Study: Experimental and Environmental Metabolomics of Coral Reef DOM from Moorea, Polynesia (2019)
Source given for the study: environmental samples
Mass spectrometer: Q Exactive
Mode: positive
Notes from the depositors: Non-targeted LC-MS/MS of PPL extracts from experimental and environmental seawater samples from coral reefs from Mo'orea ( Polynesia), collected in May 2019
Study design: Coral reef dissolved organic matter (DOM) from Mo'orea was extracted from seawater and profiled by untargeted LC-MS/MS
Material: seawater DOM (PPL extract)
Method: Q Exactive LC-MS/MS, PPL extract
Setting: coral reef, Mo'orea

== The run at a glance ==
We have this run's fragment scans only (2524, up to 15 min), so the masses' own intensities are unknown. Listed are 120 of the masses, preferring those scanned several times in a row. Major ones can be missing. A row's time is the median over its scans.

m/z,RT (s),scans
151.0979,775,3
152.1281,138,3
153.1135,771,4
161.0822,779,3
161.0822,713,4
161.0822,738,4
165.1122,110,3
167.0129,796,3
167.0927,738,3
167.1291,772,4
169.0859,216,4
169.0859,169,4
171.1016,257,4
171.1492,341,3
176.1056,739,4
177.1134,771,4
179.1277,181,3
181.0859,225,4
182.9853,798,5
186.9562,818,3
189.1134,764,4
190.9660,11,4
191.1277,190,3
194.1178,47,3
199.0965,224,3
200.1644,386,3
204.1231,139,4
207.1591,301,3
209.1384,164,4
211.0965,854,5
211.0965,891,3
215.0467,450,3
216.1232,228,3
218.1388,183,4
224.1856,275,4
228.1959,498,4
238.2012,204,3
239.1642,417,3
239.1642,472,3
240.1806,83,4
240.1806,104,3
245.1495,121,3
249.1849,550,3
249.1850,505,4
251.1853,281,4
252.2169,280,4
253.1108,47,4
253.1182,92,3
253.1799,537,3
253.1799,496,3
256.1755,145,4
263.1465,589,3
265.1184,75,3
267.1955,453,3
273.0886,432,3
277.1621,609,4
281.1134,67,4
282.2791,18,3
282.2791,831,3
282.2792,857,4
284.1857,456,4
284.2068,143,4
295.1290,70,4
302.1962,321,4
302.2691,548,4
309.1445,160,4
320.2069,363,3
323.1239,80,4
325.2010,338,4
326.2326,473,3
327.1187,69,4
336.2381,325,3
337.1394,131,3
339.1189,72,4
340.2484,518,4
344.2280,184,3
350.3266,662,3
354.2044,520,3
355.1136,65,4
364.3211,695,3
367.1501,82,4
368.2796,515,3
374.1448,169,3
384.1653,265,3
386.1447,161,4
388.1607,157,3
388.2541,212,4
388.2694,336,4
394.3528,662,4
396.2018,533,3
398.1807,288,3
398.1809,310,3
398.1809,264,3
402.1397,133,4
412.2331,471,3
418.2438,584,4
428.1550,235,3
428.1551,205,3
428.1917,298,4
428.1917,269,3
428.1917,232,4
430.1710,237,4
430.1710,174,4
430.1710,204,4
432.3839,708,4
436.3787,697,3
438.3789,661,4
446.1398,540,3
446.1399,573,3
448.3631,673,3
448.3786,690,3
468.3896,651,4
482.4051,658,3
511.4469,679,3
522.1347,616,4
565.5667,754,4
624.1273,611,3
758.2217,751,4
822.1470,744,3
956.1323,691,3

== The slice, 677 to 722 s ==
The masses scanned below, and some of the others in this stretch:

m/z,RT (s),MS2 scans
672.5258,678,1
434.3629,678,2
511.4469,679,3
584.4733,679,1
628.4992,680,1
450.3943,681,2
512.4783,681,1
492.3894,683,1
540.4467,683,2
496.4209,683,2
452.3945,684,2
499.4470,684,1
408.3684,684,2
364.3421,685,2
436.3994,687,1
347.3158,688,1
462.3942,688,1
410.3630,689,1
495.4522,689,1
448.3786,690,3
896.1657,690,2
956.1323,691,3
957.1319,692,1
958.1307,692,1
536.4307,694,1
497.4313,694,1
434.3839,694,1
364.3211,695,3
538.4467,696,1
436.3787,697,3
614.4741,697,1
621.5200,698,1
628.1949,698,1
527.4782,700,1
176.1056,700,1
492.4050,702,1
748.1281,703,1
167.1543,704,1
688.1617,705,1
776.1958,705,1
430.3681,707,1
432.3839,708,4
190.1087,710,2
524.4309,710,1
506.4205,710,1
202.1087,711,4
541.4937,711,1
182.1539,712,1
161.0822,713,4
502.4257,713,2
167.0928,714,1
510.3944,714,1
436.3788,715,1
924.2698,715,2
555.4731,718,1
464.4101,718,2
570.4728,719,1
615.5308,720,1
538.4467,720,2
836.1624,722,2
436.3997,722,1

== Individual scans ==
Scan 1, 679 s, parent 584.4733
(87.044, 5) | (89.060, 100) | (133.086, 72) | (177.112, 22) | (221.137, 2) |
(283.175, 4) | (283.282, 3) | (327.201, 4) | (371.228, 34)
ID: Tentatively CCCCCCCCCCCCCCOCCOCCOCCOCCOCCOCCOCCOCCO or a related isomer (C30H62O9, [M+NH4]+). Likely class: Organooxygen compounds.

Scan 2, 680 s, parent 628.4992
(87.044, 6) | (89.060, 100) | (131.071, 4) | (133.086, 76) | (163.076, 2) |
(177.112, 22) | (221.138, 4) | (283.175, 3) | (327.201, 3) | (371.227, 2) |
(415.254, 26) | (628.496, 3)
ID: Tentatively CCCCCCCCCCCCCCOCCOCCOCCOCCOCCOCCOCCOCCOCCO or a related isomer (C32H66O10, [M+NH4]+). Likely class: Organooxygen compounds.

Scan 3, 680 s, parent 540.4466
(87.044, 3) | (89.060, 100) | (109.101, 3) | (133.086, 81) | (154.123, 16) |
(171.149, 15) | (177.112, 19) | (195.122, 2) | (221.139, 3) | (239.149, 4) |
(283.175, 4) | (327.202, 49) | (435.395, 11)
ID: Tentatively CCCCCCCCCCCCCCOCCOCCOCCOCCOCCOCCOCCO or a related isomer (C28H58O8, [M+NH4]+). Likely class: Organooxygen compounds.

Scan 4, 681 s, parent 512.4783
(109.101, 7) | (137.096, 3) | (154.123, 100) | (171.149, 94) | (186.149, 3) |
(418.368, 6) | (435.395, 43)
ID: Low-mass fragments fit 171.149 C9H19N2O+, 154.123 C9H16NO+, 109.101 C8H13+. Ranked ion formulas (unconfirmed): C30H62N3O3+ 0.78. If right, neutral C30H61N3O3, [M+H]+.

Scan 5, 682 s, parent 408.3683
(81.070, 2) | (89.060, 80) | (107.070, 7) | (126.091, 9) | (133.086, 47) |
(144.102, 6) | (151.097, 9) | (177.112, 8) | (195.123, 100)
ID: Tentatively 2-[2-[2-(2-tetradecoxyethoxy)ethoxy]ethoxy]ethanol, CCCCCCCCCCCCCCOCCOCCOCCOCCO or a related isomer (C22H46O5, [M+NH4]+). Likely class: Organooxygen compounds.

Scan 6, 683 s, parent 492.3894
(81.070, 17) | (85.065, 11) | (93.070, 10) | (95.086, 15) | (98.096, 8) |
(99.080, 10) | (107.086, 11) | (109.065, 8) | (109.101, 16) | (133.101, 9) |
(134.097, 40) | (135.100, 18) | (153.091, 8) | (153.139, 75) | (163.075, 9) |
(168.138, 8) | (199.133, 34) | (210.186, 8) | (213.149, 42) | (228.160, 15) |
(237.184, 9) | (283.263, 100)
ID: Ion formula probably C26H54NO7+. Another ion of the same compound would help confirm this.

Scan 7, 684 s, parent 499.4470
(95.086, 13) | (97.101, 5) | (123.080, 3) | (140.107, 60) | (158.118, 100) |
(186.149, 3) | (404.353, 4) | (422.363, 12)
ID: Ion formula probably C29H59N2O4+. Likely class: Fatty Acyls.

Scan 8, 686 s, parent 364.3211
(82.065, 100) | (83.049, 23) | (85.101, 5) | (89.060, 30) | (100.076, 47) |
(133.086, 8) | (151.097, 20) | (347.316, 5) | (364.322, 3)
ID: Composition C23H42NO2+; not identified further. A better scan would help confirm this.

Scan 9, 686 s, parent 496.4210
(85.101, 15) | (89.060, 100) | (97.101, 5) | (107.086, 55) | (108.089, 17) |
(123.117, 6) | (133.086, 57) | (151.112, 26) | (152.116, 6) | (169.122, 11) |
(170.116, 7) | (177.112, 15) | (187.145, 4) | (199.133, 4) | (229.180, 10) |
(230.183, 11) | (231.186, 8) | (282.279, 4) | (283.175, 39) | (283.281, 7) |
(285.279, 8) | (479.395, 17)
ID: Neutral losses: NH3 to 479.395. C26H58NO7+; most likely C26H54O7 as [M+NH4]+. No structure assigned.
Ranked candidates for C26H54O7 [M+NH4]+: 3,6,9,12,15,18-Hexaoxadotriacontan-1-ol, CCCCCCCCCCCCCCOCCOCCOCCOCCOCCOCCO (38%); something else (62%)

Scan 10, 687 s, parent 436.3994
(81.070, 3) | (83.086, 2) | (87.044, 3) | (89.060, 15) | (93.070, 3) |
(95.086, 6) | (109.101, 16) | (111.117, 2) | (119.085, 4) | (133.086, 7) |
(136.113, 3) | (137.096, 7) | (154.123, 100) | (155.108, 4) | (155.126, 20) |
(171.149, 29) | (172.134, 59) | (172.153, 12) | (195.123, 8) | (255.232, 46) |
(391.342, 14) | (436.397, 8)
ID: Neutral losses: C2H7N to 391.342. Ion formula probably C24H54NO5+.

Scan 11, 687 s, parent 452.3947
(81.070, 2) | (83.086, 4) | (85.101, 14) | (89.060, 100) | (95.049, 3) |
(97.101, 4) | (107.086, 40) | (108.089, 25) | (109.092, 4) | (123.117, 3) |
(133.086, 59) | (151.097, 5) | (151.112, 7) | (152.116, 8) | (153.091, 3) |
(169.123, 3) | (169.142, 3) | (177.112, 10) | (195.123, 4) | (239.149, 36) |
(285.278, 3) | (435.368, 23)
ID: Neutral losses: NH3 to 435.368. Tentatively CCCCCCCCCCCCCCOCCOCCOCCOCCOCCO or a related isomer (C24H50O6, [M+NH4]+). Likely class: Organooxygen compounds.
Ranked candidates for C24H50O6 [M+NH4]+: CCCCCCCCCCCCCCOCCOCCOCCOCCOCCO (22%); something else (78%)

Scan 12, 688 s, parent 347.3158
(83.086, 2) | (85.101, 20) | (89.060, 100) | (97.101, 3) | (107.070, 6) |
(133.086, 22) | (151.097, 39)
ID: [M+H]+ of C20H42O4; probably 2-[2-(2-tetradecoxyethoxy)ethoxy]ethanol, CCCCCCCCCCCCCCOCCOCCOCCO or a near isomer. Likely class: Organooxygen compounds.

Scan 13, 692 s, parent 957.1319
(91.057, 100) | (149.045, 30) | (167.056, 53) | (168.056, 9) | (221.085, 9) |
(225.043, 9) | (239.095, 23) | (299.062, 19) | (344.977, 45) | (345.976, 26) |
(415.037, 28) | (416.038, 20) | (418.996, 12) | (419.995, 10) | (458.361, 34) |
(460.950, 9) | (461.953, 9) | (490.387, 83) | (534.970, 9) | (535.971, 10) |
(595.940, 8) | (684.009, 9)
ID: Low-mass fragments fit 168.056 C10H6N3+, 149.045 C5H9O5+.

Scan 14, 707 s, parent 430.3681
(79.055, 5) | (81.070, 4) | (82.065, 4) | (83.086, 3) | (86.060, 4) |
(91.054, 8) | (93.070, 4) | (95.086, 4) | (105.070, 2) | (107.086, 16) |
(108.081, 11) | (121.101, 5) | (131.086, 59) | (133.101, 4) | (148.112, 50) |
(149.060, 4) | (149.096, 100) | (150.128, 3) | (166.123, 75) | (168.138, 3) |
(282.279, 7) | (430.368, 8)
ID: Composition C28H48NO2+; not identified further.

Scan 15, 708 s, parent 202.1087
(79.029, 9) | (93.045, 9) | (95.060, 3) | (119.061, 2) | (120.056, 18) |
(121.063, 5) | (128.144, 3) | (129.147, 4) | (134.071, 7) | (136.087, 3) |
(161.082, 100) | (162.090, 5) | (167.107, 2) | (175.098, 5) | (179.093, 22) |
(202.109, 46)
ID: Composition C10H12N5+; not identified further.

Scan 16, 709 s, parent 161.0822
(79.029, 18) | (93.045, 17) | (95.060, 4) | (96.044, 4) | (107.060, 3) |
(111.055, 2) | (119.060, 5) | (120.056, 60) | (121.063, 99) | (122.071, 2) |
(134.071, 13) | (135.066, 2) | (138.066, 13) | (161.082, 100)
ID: Composition C8H9N4+; not identified further.

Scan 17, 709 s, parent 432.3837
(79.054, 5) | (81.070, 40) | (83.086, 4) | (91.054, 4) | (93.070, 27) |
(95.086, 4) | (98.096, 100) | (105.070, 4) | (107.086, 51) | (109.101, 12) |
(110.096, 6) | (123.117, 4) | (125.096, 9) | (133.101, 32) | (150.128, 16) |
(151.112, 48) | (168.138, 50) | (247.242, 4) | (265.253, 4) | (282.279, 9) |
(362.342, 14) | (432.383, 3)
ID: C28H50NO2+; most likely C28H49NO2 as [M+H]+. No structure assigned.

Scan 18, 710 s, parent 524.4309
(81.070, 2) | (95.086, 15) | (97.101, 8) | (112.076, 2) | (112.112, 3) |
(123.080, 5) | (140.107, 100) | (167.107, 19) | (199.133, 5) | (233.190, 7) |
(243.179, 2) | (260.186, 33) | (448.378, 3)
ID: Composition C31H58NO5+; not identified further.

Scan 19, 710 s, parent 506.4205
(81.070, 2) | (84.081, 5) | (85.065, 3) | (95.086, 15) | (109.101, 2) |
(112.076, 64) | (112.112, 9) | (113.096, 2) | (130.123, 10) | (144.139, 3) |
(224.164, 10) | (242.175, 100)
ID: Ion formula probably C31H56NO4+.

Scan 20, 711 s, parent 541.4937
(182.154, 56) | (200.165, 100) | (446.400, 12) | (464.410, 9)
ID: Ion formula probably C32H65N2O4+. Likely class: Fatty Acyls.

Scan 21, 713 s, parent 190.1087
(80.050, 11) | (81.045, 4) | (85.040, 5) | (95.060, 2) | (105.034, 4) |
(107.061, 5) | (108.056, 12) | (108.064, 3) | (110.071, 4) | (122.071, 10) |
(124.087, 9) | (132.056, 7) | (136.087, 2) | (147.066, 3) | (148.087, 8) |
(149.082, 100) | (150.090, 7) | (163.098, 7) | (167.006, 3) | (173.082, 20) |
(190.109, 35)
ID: Composition C9H12N5+; not identified further.

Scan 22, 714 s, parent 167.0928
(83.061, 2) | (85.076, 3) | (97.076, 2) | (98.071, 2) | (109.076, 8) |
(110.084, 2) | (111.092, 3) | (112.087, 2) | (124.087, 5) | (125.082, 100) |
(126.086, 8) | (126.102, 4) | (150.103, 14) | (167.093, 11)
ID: C7H11N4O+; most likely C7H10N4O as [M+H]+. No structure assigned. Likely class: Organonitrogen compounds.
Ranked candidates for C7H10N4O [M+H]+: CC(=O)Nc1nc(C)nc(C)n1 (in silico) (6%); CC(=O)Nc1nnc(C)c(C)n1 (in silico) (5%); N-[6-(methylamino)pyrimidin-4-yl]acetamide, CNc1cc(NC(C)=O)ncn1 (4%); something else (85%)

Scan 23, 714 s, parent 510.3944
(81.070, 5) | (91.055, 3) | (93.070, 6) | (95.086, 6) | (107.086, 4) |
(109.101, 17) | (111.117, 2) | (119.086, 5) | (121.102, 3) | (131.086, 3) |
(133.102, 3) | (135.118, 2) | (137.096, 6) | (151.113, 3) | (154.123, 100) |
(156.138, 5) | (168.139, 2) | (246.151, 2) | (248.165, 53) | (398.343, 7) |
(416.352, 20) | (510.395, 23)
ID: Composition C33H52NO3+; not identified further.

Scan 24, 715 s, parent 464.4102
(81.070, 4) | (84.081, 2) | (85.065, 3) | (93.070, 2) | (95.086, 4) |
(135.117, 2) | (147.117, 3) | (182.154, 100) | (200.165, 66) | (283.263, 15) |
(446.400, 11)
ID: Composition C29H54NO3+; not identified further.

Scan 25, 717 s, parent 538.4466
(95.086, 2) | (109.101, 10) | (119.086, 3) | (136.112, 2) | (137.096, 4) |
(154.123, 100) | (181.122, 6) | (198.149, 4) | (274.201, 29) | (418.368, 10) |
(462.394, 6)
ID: Composition C32H60NO5+; not identified further.

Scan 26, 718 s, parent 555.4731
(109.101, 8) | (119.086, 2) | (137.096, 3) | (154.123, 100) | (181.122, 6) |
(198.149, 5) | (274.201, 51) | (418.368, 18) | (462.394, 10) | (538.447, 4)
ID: Composition C32H63N2O5+; not identified further.

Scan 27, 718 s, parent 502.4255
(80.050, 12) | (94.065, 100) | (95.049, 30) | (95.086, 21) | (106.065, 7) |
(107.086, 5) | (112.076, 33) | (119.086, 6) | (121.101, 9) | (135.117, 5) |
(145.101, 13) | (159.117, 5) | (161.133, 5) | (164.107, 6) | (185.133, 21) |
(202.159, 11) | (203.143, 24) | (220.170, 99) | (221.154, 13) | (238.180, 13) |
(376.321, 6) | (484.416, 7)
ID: Composition C32H56NO3+; not identified further.

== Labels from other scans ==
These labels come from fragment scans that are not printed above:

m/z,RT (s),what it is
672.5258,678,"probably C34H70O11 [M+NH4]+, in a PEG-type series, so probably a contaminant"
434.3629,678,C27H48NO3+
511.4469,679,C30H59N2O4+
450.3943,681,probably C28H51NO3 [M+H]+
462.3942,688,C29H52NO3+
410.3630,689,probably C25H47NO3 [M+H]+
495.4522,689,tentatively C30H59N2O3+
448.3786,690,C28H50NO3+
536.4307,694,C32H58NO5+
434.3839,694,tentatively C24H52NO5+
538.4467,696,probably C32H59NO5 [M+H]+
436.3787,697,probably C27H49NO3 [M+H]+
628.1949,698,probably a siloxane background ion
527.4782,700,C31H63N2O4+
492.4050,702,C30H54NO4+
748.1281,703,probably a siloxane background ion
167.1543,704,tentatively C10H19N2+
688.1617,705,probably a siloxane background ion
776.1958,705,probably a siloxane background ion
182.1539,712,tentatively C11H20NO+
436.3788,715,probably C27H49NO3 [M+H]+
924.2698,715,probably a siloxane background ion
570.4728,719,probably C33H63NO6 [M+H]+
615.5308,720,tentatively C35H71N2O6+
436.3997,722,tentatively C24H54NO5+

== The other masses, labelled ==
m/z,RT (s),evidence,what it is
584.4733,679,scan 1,"tentatively CCCCCCCCCCCCCCOCCOCCOCCOCCOCCOCCOCCOCCO or an isomer, C30H62O9 [M+NH4]+, usually a lab contaminant"
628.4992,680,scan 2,"tentatively CCCCCCCCCCCCCCOCCOCCOCCOCCOCCOCCOCCOCCOCCO or an isomer, C32H66O10 [M+NH4]+, usually a lab contaminant"
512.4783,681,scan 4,unassigned
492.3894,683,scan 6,tentatively C26H54NO7+
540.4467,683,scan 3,"tentatively CCCCCCCCCCCCCCOCCOCCOCCOCCOCCOCCOCCO or an isomer, C28H58O8 [M+NH4]+, usually a lab contaminant"
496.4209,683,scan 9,"probably C26H54O7 [M+NH4]+, in a PEG-type series, so probably a contaminant"
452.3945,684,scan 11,"tentatively CCCCCCCCCCCCCCOCCOCCOCCOCCOCCO or an isomer, C24H50O6 [M+NH4]+, usually a lab contaminant"
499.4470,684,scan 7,tentatively C29H59N2O4+
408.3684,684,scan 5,"tentatively 2-[2-[2-(2-tetradecoxyethoxy)ethoxy]ethoxy]ethanol or an isomer, C22H46O5 [M+NH4]+, usually a lab contaminant"
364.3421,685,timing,"probably [M+NH4]+ of the molecule that gives 347.3158 (likely 2-[2-(2-tetradecoxyethoxy)ethoxy]ethanol or an isomer), usually a lab contaminant"
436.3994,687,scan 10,tentatively C24H54NO5+
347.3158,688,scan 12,"likely 2-[2-(2-tetradecoxyethoxy)ethoxy]ethanol or an isomer, C20H42O4 [M+H]+, usually a lab contaminant"
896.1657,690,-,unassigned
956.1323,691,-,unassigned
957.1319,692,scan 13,unassigned
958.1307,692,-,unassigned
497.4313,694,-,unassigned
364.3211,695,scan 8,probably C23H42NO2+
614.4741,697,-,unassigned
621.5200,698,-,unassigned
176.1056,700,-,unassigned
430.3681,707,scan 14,C28H48NO2+
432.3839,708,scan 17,probably C28H49NO2 [M+H]+
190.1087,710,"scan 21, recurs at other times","C9H12N5+ (perhaps background, or a peak's tail)"
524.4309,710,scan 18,C31H58NO5+
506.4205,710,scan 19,tentatively C31H56NO4+
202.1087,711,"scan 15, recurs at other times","C10H12N5+ (perhaps background, or a peak's tail)"
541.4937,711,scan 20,tentatively C32H65N2O4+
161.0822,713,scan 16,C8H9N4+
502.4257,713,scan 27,C32H56NO3+
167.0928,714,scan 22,probably C7H10N4O [M+H]+
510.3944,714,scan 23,C33H52NO3+
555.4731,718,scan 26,C32H63N2O5+
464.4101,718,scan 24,C29H54NO3+
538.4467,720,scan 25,C32H60NO5+
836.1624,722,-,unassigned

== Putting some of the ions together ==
- At 688 s, 2 masses probably come from one molecule, likely 2-[2-(2-tetradecoxyethoxy)ethoxy]ethanol or an isomer (C20H42O4), usually a lab contaminant: 347.3158 [M+H]+ and 364.3421 [M+NH4]+.